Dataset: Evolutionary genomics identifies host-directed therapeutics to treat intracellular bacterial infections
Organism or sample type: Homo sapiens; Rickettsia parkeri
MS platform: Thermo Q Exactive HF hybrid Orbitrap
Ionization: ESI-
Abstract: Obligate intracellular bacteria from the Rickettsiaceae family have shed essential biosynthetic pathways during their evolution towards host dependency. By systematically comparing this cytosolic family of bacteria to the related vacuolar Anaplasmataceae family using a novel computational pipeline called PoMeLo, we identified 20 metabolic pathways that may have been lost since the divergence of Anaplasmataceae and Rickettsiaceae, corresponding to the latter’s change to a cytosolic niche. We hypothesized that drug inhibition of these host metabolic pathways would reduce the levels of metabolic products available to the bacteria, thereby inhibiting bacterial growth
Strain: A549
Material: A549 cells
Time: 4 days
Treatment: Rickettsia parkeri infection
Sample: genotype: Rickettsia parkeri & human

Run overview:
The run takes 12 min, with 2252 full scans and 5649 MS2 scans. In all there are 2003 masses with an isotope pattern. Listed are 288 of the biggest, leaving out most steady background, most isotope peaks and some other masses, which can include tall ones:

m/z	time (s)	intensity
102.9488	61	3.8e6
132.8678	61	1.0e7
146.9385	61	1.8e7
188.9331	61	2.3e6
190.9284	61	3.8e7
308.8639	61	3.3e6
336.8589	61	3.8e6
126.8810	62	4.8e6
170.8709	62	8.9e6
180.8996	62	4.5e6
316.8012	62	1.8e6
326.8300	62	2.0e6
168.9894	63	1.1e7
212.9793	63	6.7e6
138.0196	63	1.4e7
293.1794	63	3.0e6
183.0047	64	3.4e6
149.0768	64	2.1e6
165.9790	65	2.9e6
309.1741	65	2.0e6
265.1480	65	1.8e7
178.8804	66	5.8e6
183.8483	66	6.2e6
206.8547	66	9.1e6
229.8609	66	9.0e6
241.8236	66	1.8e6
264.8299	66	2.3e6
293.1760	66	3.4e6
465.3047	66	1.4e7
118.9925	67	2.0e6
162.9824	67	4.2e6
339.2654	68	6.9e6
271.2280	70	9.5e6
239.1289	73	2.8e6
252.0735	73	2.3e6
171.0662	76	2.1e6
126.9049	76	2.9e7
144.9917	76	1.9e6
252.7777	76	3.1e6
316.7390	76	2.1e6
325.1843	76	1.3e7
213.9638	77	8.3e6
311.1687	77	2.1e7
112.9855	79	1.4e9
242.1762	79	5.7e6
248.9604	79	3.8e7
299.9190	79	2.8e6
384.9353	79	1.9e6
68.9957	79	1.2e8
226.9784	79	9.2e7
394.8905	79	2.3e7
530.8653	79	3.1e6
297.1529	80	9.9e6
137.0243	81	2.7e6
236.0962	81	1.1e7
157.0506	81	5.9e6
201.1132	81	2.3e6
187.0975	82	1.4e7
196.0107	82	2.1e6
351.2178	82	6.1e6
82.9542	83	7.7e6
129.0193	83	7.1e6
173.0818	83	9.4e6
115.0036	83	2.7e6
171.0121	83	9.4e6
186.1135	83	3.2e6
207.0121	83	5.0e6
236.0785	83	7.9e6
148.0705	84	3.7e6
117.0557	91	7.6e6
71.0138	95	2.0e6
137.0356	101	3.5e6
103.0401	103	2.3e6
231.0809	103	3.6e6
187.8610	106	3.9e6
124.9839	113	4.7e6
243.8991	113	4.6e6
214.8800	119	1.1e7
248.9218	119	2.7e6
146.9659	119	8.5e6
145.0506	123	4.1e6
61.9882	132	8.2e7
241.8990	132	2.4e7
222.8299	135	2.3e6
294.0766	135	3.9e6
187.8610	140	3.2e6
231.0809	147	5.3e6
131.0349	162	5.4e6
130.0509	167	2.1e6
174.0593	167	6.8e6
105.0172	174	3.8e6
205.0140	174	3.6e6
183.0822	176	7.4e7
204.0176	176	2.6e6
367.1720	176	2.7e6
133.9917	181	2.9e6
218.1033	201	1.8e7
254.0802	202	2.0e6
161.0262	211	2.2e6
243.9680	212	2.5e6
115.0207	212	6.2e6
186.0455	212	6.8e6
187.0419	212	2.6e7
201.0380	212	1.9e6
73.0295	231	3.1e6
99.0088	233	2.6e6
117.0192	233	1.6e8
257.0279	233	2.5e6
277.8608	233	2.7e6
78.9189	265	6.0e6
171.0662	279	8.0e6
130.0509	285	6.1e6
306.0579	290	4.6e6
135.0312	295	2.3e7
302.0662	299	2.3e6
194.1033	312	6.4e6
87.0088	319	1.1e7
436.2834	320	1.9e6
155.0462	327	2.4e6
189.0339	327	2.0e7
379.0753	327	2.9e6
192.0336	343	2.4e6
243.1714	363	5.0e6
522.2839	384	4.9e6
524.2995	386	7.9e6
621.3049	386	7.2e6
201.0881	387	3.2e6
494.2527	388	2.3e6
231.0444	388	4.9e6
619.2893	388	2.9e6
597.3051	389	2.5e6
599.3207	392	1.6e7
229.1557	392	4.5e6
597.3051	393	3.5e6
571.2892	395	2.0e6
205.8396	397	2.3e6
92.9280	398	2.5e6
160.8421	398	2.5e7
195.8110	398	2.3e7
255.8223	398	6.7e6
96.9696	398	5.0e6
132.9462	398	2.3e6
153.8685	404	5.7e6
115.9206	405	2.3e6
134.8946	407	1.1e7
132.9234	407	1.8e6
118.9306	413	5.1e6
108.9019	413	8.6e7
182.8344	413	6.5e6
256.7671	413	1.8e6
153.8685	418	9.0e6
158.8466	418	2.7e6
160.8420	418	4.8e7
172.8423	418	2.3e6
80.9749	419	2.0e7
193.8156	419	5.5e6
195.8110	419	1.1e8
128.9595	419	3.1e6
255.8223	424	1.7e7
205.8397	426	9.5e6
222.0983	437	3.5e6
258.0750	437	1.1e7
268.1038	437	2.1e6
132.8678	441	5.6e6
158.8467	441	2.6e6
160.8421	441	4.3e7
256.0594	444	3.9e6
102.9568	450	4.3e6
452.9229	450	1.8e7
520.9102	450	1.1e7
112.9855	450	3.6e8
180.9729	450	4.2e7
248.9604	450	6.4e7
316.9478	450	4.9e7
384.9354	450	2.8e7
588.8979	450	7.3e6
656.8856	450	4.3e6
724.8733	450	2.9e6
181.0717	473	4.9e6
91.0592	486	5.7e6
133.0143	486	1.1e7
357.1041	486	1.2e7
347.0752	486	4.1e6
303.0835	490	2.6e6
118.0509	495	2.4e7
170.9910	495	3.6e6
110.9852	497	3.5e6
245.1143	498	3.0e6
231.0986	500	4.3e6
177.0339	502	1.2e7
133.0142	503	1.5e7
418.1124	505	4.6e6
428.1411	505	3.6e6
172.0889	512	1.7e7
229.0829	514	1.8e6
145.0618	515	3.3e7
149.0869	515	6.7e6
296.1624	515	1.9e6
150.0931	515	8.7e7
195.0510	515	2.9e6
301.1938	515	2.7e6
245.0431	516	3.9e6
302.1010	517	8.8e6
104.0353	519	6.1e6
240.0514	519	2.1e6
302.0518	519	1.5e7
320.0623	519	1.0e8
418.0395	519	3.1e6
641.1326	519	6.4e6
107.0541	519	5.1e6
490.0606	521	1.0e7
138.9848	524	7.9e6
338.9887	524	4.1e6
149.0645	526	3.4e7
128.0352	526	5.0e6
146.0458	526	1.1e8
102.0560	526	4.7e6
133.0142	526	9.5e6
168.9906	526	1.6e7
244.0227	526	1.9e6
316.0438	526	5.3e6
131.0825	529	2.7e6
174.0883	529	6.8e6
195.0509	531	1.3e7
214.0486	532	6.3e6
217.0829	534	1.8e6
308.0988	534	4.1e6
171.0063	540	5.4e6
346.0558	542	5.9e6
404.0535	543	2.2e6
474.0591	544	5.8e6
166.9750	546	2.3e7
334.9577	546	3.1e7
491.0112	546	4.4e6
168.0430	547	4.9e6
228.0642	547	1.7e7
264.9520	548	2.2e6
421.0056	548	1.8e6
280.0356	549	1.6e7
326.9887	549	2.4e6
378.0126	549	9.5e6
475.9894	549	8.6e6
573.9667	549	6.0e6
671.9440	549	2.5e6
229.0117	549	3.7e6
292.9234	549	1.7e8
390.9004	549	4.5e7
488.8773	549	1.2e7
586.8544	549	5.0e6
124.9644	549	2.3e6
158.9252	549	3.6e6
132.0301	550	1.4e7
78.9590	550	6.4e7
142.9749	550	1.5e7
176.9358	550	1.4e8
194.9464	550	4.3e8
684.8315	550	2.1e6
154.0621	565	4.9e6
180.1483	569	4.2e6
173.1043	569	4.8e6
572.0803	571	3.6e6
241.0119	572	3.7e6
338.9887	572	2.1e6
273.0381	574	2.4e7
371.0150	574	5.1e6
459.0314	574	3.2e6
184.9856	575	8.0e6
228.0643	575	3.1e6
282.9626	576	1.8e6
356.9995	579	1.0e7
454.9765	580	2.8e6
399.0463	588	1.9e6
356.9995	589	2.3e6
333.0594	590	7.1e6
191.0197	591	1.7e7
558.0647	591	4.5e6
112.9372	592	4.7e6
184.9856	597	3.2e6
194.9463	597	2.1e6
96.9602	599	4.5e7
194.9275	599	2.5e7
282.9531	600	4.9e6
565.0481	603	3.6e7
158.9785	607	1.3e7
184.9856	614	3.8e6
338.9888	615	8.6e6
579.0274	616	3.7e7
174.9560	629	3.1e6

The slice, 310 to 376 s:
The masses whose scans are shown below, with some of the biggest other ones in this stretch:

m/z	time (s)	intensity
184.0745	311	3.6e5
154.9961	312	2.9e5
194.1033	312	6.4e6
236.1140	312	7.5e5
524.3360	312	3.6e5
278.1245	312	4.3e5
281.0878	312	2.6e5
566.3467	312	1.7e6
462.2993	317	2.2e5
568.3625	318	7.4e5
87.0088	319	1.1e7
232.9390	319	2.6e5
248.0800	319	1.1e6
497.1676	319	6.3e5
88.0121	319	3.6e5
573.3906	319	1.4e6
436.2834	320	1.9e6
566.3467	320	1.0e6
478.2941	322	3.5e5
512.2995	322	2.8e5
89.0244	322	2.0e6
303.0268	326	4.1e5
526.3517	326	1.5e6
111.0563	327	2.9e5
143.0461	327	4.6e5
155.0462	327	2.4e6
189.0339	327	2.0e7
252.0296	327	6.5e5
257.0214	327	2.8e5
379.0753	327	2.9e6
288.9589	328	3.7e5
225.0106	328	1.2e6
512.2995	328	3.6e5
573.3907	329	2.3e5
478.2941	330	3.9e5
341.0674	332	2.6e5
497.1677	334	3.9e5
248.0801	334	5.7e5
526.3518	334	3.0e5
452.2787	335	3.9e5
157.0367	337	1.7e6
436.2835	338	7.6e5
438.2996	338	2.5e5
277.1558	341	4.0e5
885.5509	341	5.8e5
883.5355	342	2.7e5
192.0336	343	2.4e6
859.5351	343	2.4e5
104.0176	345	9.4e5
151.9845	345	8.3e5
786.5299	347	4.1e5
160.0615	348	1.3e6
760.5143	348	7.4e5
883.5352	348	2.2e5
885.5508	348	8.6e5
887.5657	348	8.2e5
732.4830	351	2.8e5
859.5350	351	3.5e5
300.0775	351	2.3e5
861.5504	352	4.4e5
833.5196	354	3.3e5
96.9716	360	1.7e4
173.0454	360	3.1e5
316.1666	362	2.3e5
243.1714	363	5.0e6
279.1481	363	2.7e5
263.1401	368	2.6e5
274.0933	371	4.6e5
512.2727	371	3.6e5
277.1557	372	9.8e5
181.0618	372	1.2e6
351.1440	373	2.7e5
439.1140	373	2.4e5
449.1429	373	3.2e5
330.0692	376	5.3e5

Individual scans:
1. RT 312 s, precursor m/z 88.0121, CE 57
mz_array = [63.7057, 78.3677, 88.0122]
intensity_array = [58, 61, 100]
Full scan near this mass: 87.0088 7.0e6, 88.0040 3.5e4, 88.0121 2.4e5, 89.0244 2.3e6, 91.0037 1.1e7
The ion is C3H3O3-. What was isolated is the M+1 isotope of that ion.

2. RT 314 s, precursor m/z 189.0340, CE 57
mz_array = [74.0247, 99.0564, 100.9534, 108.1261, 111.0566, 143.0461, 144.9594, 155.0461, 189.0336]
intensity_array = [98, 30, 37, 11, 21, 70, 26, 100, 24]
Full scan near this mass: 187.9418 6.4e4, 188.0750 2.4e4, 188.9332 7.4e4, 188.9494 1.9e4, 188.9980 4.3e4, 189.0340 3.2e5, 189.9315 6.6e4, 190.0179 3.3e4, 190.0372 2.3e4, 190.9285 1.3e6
C6H9N2O3S-; most likely C6H10N2O3S as [M-H]-. No structure assigned. Confidence 0.98.
Fragment ions:
- 74.0247 C2H4NO2- (loss of C4H5NOS)
- 99.0564 C4H7N2O- (loss of C2H2O2S)
- 111.0566 C5H7N2O- (loss of CH2O2S)
- 143.0461 C5H7N2O3- (loss of CH2S)
- 155.0461 C6H7N2O3- (loss of H2S)
- 189.0336 precursor
Chance of each structure for C6H10N2O3S [M-H]-:
- 2-[[(4R)-1,3-thiazolidine-4-carbonyl]amino]acetic acid, O=C(O)CNC(=O)C1CSCN1 (in silico): 23%
- none of these: 77%

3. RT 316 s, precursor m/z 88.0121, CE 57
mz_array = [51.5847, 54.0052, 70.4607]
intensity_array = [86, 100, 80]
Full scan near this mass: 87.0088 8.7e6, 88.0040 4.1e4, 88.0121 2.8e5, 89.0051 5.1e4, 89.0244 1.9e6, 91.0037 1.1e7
The ion is C3H3O3-. What was isolated is the M+1 isotope of that ion.

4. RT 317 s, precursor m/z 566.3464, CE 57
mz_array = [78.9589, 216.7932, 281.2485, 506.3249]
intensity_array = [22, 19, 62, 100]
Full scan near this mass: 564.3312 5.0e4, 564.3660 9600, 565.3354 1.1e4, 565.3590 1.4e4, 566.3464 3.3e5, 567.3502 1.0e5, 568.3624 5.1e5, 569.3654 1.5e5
C27H53NO9P-; most likely C26H52NO7P as [M+HCOO]-. No structure assigned. Confidence 0.96. Class: Glycerophospholipids.
Fragment ions:
- 78.9589 O3P-
- 281.2485 C18H33O2-
- 506.3249 C25H49NO7P- (loss of C2H4O2)

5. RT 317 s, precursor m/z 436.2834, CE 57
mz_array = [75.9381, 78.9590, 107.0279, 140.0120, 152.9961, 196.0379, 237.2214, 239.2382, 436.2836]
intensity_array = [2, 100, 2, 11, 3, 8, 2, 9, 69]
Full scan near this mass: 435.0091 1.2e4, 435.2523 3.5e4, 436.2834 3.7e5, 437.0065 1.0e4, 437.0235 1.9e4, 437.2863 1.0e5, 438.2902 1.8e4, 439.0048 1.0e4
C21H43NO6P-; most likely C21H44NO6P as [M-H]-. No structure assigned. Confidence 1.00.
Fragment ions:
- 78.9590 O3P-
- 140.0120 C2H7NO4P-
- 196.0379 C5H11NO5P-
- 239.2382 C16H31O- (loss of C5H12NO5P)
- 436.2836 precursor

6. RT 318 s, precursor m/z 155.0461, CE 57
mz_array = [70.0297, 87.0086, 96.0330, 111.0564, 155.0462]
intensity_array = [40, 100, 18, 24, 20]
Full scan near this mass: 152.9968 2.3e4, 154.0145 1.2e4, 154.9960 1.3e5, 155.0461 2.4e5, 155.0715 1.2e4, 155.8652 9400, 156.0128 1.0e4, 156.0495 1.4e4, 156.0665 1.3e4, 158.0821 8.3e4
Elutes with scan 2, whose fragments include this mass, so it may be a piece broken off in the ion source. Going by this scan only: The ion is C6H7N2O3-. Confidence 0.97.
Fragment ions:
- 70.0297 C3H4NO- (loss of C3H3NO2)
- 87.0086 C3H3O3- (loss of C3H4N2)
- 96.0330 C4H4N2O-•
- 111.0564 C5H7N2O- (loss of CO2)
- 155.0462 precursor

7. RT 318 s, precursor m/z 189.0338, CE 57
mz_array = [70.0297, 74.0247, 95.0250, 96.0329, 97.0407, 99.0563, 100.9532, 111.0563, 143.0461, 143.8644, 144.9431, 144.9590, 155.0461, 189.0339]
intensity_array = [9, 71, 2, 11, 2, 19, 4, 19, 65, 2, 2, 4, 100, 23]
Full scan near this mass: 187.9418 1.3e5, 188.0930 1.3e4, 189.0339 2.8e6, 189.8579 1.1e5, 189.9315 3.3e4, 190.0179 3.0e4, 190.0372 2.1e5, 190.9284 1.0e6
The ion is C6H9N2O3S-. Confidence 1.00. Class: Carboxylic acids and derivatives.
Fragment ions:
- 70.0297 C3H4NO- (loss of C3H5NO2S)
- 74.0247 C2H4NO2- (loss of C4H5NOS)
- 96.0329 C4H4N2O-•
- 99.0563 C4H7N2O- (loss of C2H2O2S)
- 111.0563 C5H7N2O- (loss of CH2O2S)
- 143.0461 C5H7N2O3- (loss of CH2S)
- 155.0461 C6H7N2O3- (loss of H2S)
- 189.0339 precursor

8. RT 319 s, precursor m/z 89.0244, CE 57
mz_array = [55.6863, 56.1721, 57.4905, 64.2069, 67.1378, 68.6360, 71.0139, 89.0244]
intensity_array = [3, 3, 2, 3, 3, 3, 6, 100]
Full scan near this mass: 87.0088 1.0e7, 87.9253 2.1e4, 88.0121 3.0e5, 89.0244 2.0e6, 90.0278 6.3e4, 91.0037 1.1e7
The ion is C3H5O3-. This scan alone may not settle the call.

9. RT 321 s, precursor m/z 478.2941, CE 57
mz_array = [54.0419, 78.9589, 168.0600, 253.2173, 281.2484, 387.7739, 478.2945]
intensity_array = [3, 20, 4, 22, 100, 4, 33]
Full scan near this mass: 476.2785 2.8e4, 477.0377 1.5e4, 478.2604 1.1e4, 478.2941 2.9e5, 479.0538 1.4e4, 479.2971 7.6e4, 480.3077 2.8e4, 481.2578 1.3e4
The ion is C23H45NO7P-. Confidence 1.00. Class: Glycerophospholipids.
Fragment ions:
- 78.9589 O3P-
- 253.2173 C16H29O2-
- 281.2484 C18H33O2- (loss of C5H12NO5P)
- 478.2945 precursor

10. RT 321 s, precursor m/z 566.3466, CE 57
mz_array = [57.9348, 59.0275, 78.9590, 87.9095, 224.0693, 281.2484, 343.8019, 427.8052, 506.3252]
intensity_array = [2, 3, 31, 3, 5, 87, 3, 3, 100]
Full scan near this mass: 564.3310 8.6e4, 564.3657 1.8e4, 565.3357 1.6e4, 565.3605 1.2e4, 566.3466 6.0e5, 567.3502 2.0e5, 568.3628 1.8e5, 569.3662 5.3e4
lysophosphatidylcholine; LPC 18:1; C26H52NO7P; [M+HCOO]-. The chain is known only by its carbons and double bonds.
Fragment ions:
- 78.9590 O3P-
- 224.0693 C7H15NO5P-
- 281.2484 C18H33O2-
- 506.3252 C25H49NO7P- (loss of C2H4O2)

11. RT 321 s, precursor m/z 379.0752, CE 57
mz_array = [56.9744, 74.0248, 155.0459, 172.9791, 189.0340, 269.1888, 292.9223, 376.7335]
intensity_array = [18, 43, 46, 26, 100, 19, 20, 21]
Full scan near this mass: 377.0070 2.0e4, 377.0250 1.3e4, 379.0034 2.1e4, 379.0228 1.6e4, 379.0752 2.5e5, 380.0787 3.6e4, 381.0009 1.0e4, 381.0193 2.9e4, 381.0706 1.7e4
Elutes with scan 2, and together they fit one molecule, C6H10N2O3S, as [M-H]- there and [2M-H]- here. That would make the ion C12H19N4O6S2-.
Fragment ions:
- 74.0248 C2H4NO2-
- 155.0459 C6H7N2O3-
- 172.9791 C5H3NO4S-•
- 189.0340 C6H9N2O3S- (loss of C6H10N2O3S)

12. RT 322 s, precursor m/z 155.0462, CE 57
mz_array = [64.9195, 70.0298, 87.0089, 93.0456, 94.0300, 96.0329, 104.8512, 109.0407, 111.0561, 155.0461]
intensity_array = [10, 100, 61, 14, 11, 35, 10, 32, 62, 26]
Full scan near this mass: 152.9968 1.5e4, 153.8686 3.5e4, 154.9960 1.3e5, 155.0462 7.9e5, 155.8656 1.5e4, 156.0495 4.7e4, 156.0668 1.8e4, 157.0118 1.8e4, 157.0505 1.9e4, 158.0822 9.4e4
Elutes with scan 2, whose fragments include this mass, so it may be a piece formed before the scan. Going by this scan only: The ion is C6H7N2O3-. Confidence 1.00.
Fragment ions:
- 70.0298 C3H4NO- (loss of C3H3NO2)
- 87.0089 C3H3O3- (loss of C3H4N2)
- 93.0456 C5H5N2- (loss of CH2O3)
- 94.0300 C5H4NO- (loss of CH3NO2)
- 96.0329 C4H4N2O-•
- 109.0407 C5H5N2O- (loss of CH2O2)
- 111.0561 C5H7N2O- (loss of CO2)
- 155.0461 precursor

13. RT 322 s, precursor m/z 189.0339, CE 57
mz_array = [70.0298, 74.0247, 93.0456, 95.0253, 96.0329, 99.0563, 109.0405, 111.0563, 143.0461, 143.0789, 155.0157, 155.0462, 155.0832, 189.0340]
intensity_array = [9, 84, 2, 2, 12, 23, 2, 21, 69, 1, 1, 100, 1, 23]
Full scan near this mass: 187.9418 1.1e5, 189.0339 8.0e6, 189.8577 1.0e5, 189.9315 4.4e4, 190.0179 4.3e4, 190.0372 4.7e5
The ion is C6H9N2O3S-. Confidence 1.00. Class: Carboxylic acids and derivatives.
Fragment ions:
- 70.0298 C3H4NO- (loss of C3H5NO2S)
- 74.0247 C2H4NO2- (loss of C4H5NOS)
- 96.0329 C4H4N2O-•
- 99.0563 C4H7N2O- (loss of C2H2O2S)
- 111.0563 C5H7N2O- (loss of CH2O2S)
- 143.0461 C5H7N2O3- (loss of CH2S)
- 155.0462 C6H7N2O3- (loss of H2S)
- 189.0340 precursor

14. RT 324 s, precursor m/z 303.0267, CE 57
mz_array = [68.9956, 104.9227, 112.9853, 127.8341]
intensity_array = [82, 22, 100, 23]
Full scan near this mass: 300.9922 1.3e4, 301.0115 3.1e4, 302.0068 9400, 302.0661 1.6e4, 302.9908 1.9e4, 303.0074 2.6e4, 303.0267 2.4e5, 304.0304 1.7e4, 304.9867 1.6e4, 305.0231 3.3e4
Elutes with scan 2, and together they fit one molecule, C6H10N2O3S, as [M-H]- there and [M+CF3COO]- here. The ion is then C8H10F3N2O5S-.
Fragment ions:
- 68.9956 CF3-
- 112.9853 C2F3O2- (loss of C6H10N2O3S)

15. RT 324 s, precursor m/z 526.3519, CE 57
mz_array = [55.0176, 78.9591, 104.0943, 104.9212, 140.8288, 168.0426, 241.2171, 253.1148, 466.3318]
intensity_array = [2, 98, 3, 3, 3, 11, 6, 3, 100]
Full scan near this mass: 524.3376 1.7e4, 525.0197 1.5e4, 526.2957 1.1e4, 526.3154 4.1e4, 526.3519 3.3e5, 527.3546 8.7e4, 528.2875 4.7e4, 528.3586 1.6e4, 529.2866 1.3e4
The ion is C25H53NO8P-. Confidence 0.98. Class: Glycerophospholipids.
Fragment ions:
- 78.9591 O3P-
- 168.0426 C4H11NO4P-
- 241.2171 C15H29O2-

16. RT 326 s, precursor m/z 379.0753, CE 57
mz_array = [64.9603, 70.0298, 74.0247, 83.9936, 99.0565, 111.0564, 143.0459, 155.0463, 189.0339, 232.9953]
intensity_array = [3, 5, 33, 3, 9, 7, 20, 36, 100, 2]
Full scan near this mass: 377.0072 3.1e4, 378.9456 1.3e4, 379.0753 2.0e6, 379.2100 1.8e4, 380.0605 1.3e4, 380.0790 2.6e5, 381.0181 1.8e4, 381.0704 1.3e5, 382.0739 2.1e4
This mass peaks at the same time as that of scan 2, and the two masses fit one molecule, C6H10N2O3S, as [M-H]- there and [2M-H]- here. That would make the ion C12H19N4O6S2-.
Fragment ions:
- 70.0298 C3H4NO-
- 74.0247 C2H4NO2-
- 99.0565 C4H7N2O-
- 111.0564 C5H7N2O-
- 143.0459 C5H7N2O3-
- 155.0463 C6H7N2O3-
- 189.0339 C6H9N2O3S- (loss of C6H10N2O3S)

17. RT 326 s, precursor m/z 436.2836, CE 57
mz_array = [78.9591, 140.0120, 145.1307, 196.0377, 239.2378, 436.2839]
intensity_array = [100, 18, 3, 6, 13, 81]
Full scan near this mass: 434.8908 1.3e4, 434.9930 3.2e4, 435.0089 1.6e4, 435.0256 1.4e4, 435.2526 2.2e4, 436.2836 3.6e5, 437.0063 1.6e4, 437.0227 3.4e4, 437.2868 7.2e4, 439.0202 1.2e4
C21H43NO6P-; most likely C21H44NO6P as [M-H]-. No structure assigned. Confidence 1.00.
Fragment ions:
- 78.9591 O3P-
- 140.0120 C2H7NO4P-
- 196.0377 C5H11NO5P-
- 239.2378 C16H31O- (loss of C5H12NO5P)
- 436.2839 precursor

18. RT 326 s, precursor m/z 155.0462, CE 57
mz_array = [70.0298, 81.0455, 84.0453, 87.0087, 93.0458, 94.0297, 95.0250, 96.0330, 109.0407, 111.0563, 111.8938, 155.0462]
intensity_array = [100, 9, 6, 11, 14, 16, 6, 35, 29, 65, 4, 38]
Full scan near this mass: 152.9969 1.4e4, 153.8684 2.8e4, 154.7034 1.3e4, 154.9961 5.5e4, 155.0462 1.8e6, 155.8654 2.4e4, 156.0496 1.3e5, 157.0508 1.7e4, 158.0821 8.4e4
This mass peaks at the same time as that of scan 2, which has this ion among its fragments, so it may be a piece broken off in the ion source. Without that clue: The ion is C6H7N2O3-. Confidence 1.00.
Fragment ions:
- 70.0298 C3H4NO- (loss of C3H3NO2)
- 81.0455 C4H5N2- (loss of C2H2O3)
- 84.0453 C4H6NO- (loss of C2HNO2)
- 87.0087 C3H3O3- (loss of C3H4N2)
- 93.0458 C5H5N2- (loss of CH2O3)
- 94.0297 C5H4NO- (loss of CH3NO2)
- 95.0250 C4H3N2O- (loss of C2H4O2)
- 96.0330 C4H4N2O-•
- 109.0407 C5H5N2O- (loss of CH2O2)
- 111.0563 C5H7N2O- (loss of CO2)
- 155.0462 precursor

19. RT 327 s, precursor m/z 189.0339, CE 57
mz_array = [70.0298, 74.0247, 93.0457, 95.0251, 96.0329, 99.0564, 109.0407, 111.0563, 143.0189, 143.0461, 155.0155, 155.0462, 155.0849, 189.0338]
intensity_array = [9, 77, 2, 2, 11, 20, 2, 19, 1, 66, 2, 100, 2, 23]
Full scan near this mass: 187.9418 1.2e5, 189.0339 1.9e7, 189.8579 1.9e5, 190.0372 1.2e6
The ion is C6H9N2O3S-. Confidence 1.00. Class: Carboxylic acids and derivatives.
Fragment ions:
- 70.0298 C3H4NO- (loss of C3H5NO2S)
- 74.0247 C2H4NO2- (loss of C4H5NOS)
- 96.0329 C4H4N2O-•
- 99.0564 C4H7N2O- (loss of C2H2O2S)
- 111.0563 C5H7N2O- (loss of CH2O2S)
- 143.0461 C5H7N2O3- (loss of CH2S)
- 155.0462 C6H7N2O3- (loss of H2S)
- 189.0338 precursor

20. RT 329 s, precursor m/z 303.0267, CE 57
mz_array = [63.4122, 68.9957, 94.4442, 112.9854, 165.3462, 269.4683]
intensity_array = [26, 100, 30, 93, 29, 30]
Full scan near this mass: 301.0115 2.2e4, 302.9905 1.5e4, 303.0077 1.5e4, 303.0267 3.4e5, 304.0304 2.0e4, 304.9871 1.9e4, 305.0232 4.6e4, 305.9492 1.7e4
This mass peaks at the same time as that of scan 2, and together they fit one molecule, C6H10N2O3S, as [M-H]- there and [M+CF3COO]- here. So this ion is probably C8H10F3N2O5S-.
Fragment ions:
- 68.9957 CF3-
- 112.9854 C2F3O2- (loss of C6H10N2O3S)

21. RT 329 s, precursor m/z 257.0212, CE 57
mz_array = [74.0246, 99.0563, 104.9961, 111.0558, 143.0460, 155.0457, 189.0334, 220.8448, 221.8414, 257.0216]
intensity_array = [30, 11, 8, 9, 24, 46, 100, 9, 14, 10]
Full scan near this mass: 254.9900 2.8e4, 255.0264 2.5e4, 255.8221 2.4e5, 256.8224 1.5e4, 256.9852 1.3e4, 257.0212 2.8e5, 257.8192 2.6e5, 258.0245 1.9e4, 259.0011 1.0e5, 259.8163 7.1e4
This mass peaks at the same time as that of scan 2, and together they fit one molecule, C6H10N2O3S, as [M-H]- there and [M-H+HCOONa]- here. That would make the ion C7H10N2NaO5S-.
Fragment ions:
- 74.0246 C2H4NO2- (loss of C5H6NNaO3S)
- 99.0563 C4H7N2O- (loss of C3H3NaO4S)
- 104.9961 C4H2NaO2- (loss of C3H8N2O3S)
- 111.0558 C5H7N2O- (loss of C2H3NaO4S)
- 143.0460 C5H7N2O3- (loss of C2H3NaO2S)
- 155.0457 C6H7N2O3- (loss of CH3NaO2S)
- 189.0334 C6H9N2O3S- (loss of CHNaO2)
- 257.0216 precursor

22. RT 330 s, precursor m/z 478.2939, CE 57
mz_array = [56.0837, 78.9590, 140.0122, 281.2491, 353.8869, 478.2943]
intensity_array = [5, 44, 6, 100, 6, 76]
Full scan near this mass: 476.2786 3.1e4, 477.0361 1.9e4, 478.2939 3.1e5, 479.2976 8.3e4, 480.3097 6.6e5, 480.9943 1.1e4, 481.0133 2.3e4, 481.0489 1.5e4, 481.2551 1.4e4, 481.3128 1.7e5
lysophosphatidylethanolamine; LPE 18:1; C23H46NO7P; [M-H]-.
Fragment ions:
- 78.9590 O3P-
- 140.0122 C2H7NO4P-
- 281.2491 C18H33O2- (loss of C5H12NO5P)
- 478.2943 precursor

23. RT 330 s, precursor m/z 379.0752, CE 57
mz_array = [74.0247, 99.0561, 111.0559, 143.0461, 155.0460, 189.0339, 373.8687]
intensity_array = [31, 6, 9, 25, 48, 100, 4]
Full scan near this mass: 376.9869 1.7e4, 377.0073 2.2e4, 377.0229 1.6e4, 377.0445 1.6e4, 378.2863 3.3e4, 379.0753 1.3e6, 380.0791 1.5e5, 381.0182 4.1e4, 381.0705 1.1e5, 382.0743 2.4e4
This mass peaks at the same time as that of scan 2, and the two masses fit one molecule, C6H10N2O3S, as [M-H]- there and [2M-H]- here. The ion is then C12H19N4O6S2-.
Fragment ions:
- 74.0247 C2H4NO2-
- 99.0561 C4H7N2O-
- 111.0559 C5H7N2O-
- 143.0461 C5H7N2O3-
- 155.0460 C6H7N2O3-
- 189.0339 C6H9N2O3S- (loss of C6H10N2O3S)

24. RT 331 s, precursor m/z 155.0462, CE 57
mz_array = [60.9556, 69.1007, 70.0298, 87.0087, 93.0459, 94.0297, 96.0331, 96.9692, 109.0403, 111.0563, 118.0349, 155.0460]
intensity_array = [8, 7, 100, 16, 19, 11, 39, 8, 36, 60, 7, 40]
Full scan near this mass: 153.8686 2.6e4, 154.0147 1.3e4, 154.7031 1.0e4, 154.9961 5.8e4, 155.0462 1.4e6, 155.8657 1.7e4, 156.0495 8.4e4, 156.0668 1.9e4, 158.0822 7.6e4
This mass peaks at the same time as that of scan 2, whose fragments include this mass, so it may be a piece broken off in the ion source. Going by this scan only: The ion is C6H7N2O3-. Confidence 1.00.
Fragment ions:
- 70.0298 C3H4NO- (loss of C3H3NO2)
- 87.0087 C3H3O3- (loss of C3H4N2)
- 93.0459 C5H5N2- (loss of CH2O3)
- 94.0297 C5H4NO- (loss of CH3NO2)
- 96.0331 C4H4N2O-•
- 109.0403 C5H5N2O- (loss of CH2O2)
- 111.0563 C5H7N2O- (loss of CO2)
- 155.0460 precursor

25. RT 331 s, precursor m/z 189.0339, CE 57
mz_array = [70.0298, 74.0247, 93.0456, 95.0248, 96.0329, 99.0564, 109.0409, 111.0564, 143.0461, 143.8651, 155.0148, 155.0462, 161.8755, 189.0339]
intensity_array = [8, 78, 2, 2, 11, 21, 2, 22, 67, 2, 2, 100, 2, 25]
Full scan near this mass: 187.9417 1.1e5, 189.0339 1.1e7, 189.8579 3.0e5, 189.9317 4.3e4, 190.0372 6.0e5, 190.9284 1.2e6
The ion is C6H9N2O3S-. Confidence 1.00. Class: Carboxylic acids and derivatives.
Fragment ions:
- 70.0298 C3H4NO- (loss of C3H5NO2S)
- 74.0247 C2H4NO2- (loss of C4H5NOS)
- 96.0329 C4H4N2O-•
- 99.0564 C4H7N2O- (loss of C2H2O2S)
- 111.0564 C5H7N2O- (loss of CH2O2S)
- 143.0461 C5H7N2O3- (loss of CH2S)
- 155.0462 C6H7N2O3- (loss of H2S)
- 189.0339 precursor

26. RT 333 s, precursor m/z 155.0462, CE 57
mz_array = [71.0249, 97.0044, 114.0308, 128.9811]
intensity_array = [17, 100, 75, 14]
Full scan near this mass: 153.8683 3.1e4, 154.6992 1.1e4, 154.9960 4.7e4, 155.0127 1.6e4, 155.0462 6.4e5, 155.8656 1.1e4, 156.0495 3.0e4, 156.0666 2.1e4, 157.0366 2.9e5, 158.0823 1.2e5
This mass peaks at the same time as that of scan 2, whose fragments include this mass, so it may be a piece formed before the scan. Without that clue: The ion is C6H7N2O3-. Confidence 0.92.
Fragment ions:
- 71.0249 C2H3N2O- (loss of C4H4O2)
- 97.0044 C3HN2O2- (loss of C3H6O)

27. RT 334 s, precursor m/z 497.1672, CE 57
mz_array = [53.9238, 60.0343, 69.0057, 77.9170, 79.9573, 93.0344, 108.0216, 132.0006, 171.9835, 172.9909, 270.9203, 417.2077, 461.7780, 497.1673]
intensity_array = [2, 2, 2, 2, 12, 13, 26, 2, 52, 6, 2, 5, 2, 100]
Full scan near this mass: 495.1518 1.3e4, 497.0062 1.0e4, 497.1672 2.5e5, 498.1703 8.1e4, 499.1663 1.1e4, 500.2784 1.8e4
C24H33O7S2-; most likely C24H34O7S2 as [M-H]-. No structure assigned. Confidence 0.99. Class: Benzene and substituted derivatives.
Fragment ions:
- 93.0344 C6H5O-
- 108.0216 C6H4O2-•
- 171.9835 C6H4O4S-•
- 172.9909 C6H5O4S-
- 497.1673 precursor
Chance of each structure for C24H34O7S2 [M-H]-:
- 4-dodecyl-2-(4-sulfophenoxy)benzenesulfonic acid, CCCCCCCCCCCCc1ccc(S(=O)(=O)O)c(Oc2ccc(S(=O)(=O)O)cc2)c1: 22%
- 2-dodecyl-4-(4-sulfophenoxy)benzenesulfonic acid, CCCCCCCCCCCCc1cc(Oc2ccc(S(=O)(=O)O)cc2)ccc1S(=O)(=O)O: 7%
- 2-dodecyl-6-(4-sulfophenoxy)benzenesulfonic acid, CCCCCCCCCCCCc1cccc(Oc2ccc(S(=O)(=O)O)cc2)c1S(=O)(=O)O: 7%
- 2-dodecyl-3-(2-sulfophenoxy)benzenesulfonic acid, CCCCCCCCCCCCc1c(Oc2ccccc2S(=O)(=O)O)cccc1S(=O)(=O)O: 5%
- 5-dodecyl-2-(4-sulfophenoxy)benzenesulfonic acid, CCCCCCCCCCCCc1ccc(Oc2ccc(S(=O)(=O)O)cc2)c(S(=O)(=O)O)c1: 4%
- none of these: 55%

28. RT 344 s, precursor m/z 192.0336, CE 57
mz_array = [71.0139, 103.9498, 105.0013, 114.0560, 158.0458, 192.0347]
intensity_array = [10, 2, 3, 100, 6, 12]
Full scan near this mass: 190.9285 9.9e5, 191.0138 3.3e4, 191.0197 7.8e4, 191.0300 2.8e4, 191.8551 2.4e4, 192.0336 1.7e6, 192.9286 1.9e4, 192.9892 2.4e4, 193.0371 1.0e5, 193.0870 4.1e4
C6H10NO4S-; most likely C6H11NO4S as [M-H]-. No structure assigned. Confidence 1.00. Class: Carboxylic acids and derivatives.
Fragment ions:
- 71.0139 C3H3O2- (loss of C3H7NO2S)
- 114.0560 C5H8NO2- (loss of CH2O2S)
- 158.0458 C6H8NO4- (loss of H2S)
- 192.0347 precursor
Chance of each structure for C6H11NO4S [M-H]-:
- 2-(1-carboxyethylamino)-3-sulfanylpropanoic acid, CC(NC(CS)C(=O)O)C(=O)O: 16%
- 2-(2-sulfanylethylamino)butanedioic acid, O=C(O)CC(NCCS)C(=O)O: 5%
- none of these: 79%

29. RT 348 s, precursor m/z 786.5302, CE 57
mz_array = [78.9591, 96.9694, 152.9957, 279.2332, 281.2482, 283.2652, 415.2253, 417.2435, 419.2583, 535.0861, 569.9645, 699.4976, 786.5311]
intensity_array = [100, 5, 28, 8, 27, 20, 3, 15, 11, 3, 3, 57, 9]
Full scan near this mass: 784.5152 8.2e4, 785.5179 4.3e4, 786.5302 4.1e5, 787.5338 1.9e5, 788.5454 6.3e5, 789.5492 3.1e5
The fragments point to phosphatidylserine: PS 18:1_18:1, C42H78NO10P, [M-H]-.
Fragment ions:
- 78.9591 O3P-
- 96.9694 H2O4P-
- 152.9957 C3H6O5P-
- 279.2332 C18H31O2-
- 281.2482 C18H33O2-
- 283.2652 C18H35O2-
- 417.2435 C28H33O3-
- 419.2583 C28H35O3-
- 699.4976 C39H72O8P- (loss of C3H5NO2)
- 786.5311 precursor

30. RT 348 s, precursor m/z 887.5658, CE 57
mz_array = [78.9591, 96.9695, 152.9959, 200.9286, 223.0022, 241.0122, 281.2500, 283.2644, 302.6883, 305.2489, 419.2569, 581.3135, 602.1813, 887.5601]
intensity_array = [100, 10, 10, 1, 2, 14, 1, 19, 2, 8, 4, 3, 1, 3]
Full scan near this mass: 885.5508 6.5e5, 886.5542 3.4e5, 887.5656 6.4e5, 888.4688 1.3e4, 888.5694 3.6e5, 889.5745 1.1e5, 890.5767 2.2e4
C47H84O13P-; most likely C47H85O13P as [M-H]-. No structure assigned. Confidence 0.98. Class: Glycerophospholipids.
Fragment ions:
- 78.9591 O3P-
- 96.9695 H2O4P-
- 152.9959 C3H6O5P-
- 241.0122 C6H10O8P-
- 283.2644 C18H35O2-
- 305.2489 C20H33O2-
- 887.5601 precursor

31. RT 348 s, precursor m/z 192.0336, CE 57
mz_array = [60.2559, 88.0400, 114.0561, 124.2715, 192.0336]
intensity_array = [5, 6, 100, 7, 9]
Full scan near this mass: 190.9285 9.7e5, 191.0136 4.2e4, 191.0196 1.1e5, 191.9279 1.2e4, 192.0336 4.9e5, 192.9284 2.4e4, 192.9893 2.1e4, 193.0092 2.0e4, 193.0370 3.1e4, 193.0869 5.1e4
C6H10NO4S-; most likely C6H11NO4S as [M-H]-. No structure assigned. This scan alone may not settle the call. Confidence 0.93.
Fragment ions:
- 88.0400 C3H6NO2- (loss of C3H4O2S)
- 114.0561 C5H8NO2- (loss of CH2O2S)
- 192.0336 precursor
Chance of each structure for C6H11NO4S [M-H]-:
- 2-(1-carboxyethylamino)-3-sulfanylpropanoic acid, CC(NC(CS)C(=O)O)C(=O)O: 15%
- Lactoylcysteine, CC(O)C(=O)NC(CS)C(=O)O: 15%
- none of these: 70%

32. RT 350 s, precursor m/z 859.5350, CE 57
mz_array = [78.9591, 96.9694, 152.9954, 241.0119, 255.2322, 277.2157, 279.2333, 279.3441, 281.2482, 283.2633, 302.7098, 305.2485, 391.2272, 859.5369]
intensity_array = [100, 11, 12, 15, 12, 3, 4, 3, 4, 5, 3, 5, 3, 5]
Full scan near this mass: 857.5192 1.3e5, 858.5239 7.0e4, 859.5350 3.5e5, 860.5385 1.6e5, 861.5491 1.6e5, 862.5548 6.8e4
[M-H]- of PI 36:3, C45H81O13P. Confidence 0.98.
Fragment ions:
- 78.9591 O3P-
- 96.9694 H2O4P-
- 152.9954 C3H6O5P-
- 241.0119 C6H10O8P-
- 255.2322 C16H31O2-
- 281.2482 C18H33O2-
- 283.2633 C18H35O2-
- 305.2485 C20H33O2-
- 859.5369 precursor

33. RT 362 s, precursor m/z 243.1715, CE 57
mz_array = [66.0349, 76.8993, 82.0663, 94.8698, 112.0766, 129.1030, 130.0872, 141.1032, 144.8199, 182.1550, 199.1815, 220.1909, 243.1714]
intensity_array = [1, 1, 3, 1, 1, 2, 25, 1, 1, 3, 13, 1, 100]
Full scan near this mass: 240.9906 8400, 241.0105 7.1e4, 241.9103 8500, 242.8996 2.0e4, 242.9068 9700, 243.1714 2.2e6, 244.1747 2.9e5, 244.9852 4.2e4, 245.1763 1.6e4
The ion is C12H23N2O3-. Confidence 1.00. Class: Carboxylic acids and derivatives.
Fragment ions:
- 66.0349 C4H4N- (loss of C8H19NO3)
- 82.0663 C5H8N- (loss of C7H15NO3)
- 129.1030 C6H13N2O- (loss of C6H10O2)
- 130.0872 C6H12NO2- (loss of C6H11NO)
- 182.1550 C11H20NO- (loss of CH3NO2)
- 199.1815 C11H23N2O- (loss of CO2)
- 243.1714 precursor

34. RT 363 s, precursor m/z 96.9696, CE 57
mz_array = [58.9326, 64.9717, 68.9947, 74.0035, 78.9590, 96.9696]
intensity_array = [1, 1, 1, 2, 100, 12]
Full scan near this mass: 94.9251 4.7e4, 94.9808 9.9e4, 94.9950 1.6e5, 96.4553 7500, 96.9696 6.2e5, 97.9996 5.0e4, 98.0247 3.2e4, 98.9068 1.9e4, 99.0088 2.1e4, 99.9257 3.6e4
Likely inorganic or metal-containing ion. Confidence 0.65.

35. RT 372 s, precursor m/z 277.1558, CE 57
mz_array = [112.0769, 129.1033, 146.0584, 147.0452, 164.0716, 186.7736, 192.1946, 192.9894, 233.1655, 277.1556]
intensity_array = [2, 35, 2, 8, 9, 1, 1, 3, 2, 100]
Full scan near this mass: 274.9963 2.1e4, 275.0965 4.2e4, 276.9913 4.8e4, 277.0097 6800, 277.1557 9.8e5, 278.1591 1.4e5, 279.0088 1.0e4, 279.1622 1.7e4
The ion is C15H21N2O3-. Confidence 1.00. Class: Carboxylic acids and derivatives.
Fragment ions:
- 112.0769 C6H10NO- (loss of C9H11NO2)
- 129.1033 C6H13N2O- (loss of C9H8O2)
- 147.0452 C9H7O2- (loss of C6H14N2O)
- 164.0716 C9H10NO2- (loss of C6H11NO)
- 233.1655 C14H21N2O- (loss of CO2)
- 277.1556 precursor

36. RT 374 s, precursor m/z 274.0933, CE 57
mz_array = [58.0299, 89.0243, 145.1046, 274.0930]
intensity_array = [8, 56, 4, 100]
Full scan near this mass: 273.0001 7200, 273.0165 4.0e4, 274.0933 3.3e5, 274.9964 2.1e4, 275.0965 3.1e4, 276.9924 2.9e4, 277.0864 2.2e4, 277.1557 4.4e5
C11H16NO7-; most likely C11H17NO7 as [M-H]-. No structure assigned. Confidence 0.93.
Fragment ions:
- 58.0299 C2H4NO-
- 89.0243 C3H5O3- (loss of C8H11NO4)
- 274.0930 precursor
Chance of each structure for C11H17NO7 [M-H]-:
- CC(O)=NC1C2OCC(O2)C(O)C1OC(C)C(=O)O: 41%
- CC(=O)NC1C2COC(O2)C(O)C1OC(C)C(=O)O: 9%
- none of these: 50%

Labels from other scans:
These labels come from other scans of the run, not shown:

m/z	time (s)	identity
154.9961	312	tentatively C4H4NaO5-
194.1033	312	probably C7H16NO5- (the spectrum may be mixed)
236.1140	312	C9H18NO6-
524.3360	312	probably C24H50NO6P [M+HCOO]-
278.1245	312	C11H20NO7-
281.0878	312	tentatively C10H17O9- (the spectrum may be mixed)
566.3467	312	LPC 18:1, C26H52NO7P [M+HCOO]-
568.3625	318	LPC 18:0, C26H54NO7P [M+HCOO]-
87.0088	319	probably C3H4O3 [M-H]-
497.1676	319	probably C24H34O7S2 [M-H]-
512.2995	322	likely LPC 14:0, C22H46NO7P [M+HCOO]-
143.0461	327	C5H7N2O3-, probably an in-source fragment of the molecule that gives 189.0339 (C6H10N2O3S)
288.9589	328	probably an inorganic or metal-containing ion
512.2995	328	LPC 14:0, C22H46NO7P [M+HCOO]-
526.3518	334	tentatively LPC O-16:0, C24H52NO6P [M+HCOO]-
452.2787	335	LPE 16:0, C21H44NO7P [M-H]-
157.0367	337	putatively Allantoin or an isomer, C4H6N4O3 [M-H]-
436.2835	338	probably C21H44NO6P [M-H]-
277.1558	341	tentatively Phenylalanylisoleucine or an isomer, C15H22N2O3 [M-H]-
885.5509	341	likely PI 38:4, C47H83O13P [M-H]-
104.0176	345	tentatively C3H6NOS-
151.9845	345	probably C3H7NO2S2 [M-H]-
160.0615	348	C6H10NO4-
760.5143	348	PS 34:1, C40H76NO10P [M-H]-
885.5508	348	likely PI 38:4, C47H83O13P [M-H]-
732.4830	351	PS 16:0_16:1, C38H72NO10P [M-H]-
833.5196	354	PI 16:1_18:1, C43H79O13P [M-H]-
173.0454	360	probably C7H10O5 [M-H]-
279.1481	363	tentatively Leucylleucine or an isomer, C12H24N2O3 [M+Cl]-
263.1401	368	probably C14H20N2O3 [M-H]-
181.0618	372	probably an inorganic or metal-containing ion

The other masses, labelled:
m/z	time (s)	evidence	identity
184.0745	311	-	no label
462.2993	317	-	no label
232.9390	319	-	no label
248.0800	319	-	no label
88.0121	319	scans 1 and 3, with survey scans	probably an isotope peak of 87.0088
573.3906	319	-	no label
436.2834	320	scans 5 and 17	probably C21H44NO6P [M-H]-
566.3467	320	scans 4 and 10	LPC 18:1, C26H52NO7P [M+HCOO]-
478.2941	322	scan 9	C23H45NO7P-
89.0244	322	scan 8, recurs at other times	probably C3H5O3- (perhaps background, or a peak's tail)
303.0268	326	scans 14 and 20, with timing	probably [M+CF3COO]- of the molecule that gives 189.0339 (C6H10N2O3S)
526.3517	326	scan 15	C25H53NO8P-
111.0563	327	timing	probably an in-source fragment of the molecule that gives 189.0339 (C6H10N2O3S)
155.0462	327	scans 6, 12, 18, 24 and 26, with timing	C6H7N2O3-, probably an in-source fragment of the molecule that gives 189.0339 (C6H10N2O3S)
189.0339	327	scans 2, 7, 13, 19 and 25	probably C6H10N2O3S [M-H]-
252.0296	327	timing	probably [M+NO3]- of the molecule that gives 189.0339 (C6H10N2O3S)
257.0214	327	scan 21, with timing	probably [M-H+HCOONa]- of the molecule that gives 189.0339 (C6H10N2O3S)
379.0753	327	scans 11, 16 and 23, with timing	probably [2M-H]- of the molecule that gives 189.0339 (C6H10N2O3S)
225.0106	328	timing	probably [M+Cl]- of the molecule that gives 189.0339 (C6H10N2O3S)
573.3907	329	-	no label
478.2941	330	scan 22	LPE 18:1, C23H46NO7P [M-H]-
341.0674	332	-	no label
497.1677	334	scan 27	probably C24H34O7S2 [M-H]-
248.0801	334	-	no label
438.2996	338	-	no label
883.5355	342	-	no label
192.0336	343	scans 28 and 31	probably C6H11NO4S [M-H]-
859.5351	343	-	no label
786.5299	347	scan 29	PS 18:1_18:1, C42H78NO10P [M-H]-
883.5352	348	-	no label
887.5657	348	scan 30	probably C47H85O13P [M-H]-
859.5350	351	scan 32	PI 36:3, C45H81O13P [M-H]-
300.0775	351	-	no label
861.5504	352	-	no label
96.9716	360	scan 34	probably an inorganic or metal-containing ion
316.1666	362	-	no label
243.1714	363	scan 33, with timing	probably [M-H]- of the molecule that gives 279.1481 (tentatively Leucylleucine or an isomer)
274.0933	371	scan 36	probably C11H17NO7 [M-H]-
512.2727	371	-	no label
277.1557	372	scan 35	C15H21N2O3-
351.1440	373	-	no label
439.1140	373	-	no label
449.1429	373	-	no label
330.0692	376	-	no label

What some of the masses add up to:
- At 327 s, 9 masses probably come from one molecule, C6H10N2O3S: 189.0339 [M-H]-, 225.0106 [M+Cl]-, 252.0296 [M+NO3]-, 257.0214 [M-H+HCOONa]-, 303.0268 [M+CF3COO]-, 379.0753 [2M-H]-, 111.0563 fragment, 143.0461 fragment and 155.0462 fragment.
- At 363 s, 2 masses probably come from one molecule, tentatively Leucylleucine or an isomer (C12H24N2O3): 279.1481 [M+Cl]- and 243.1714 [M-H]-.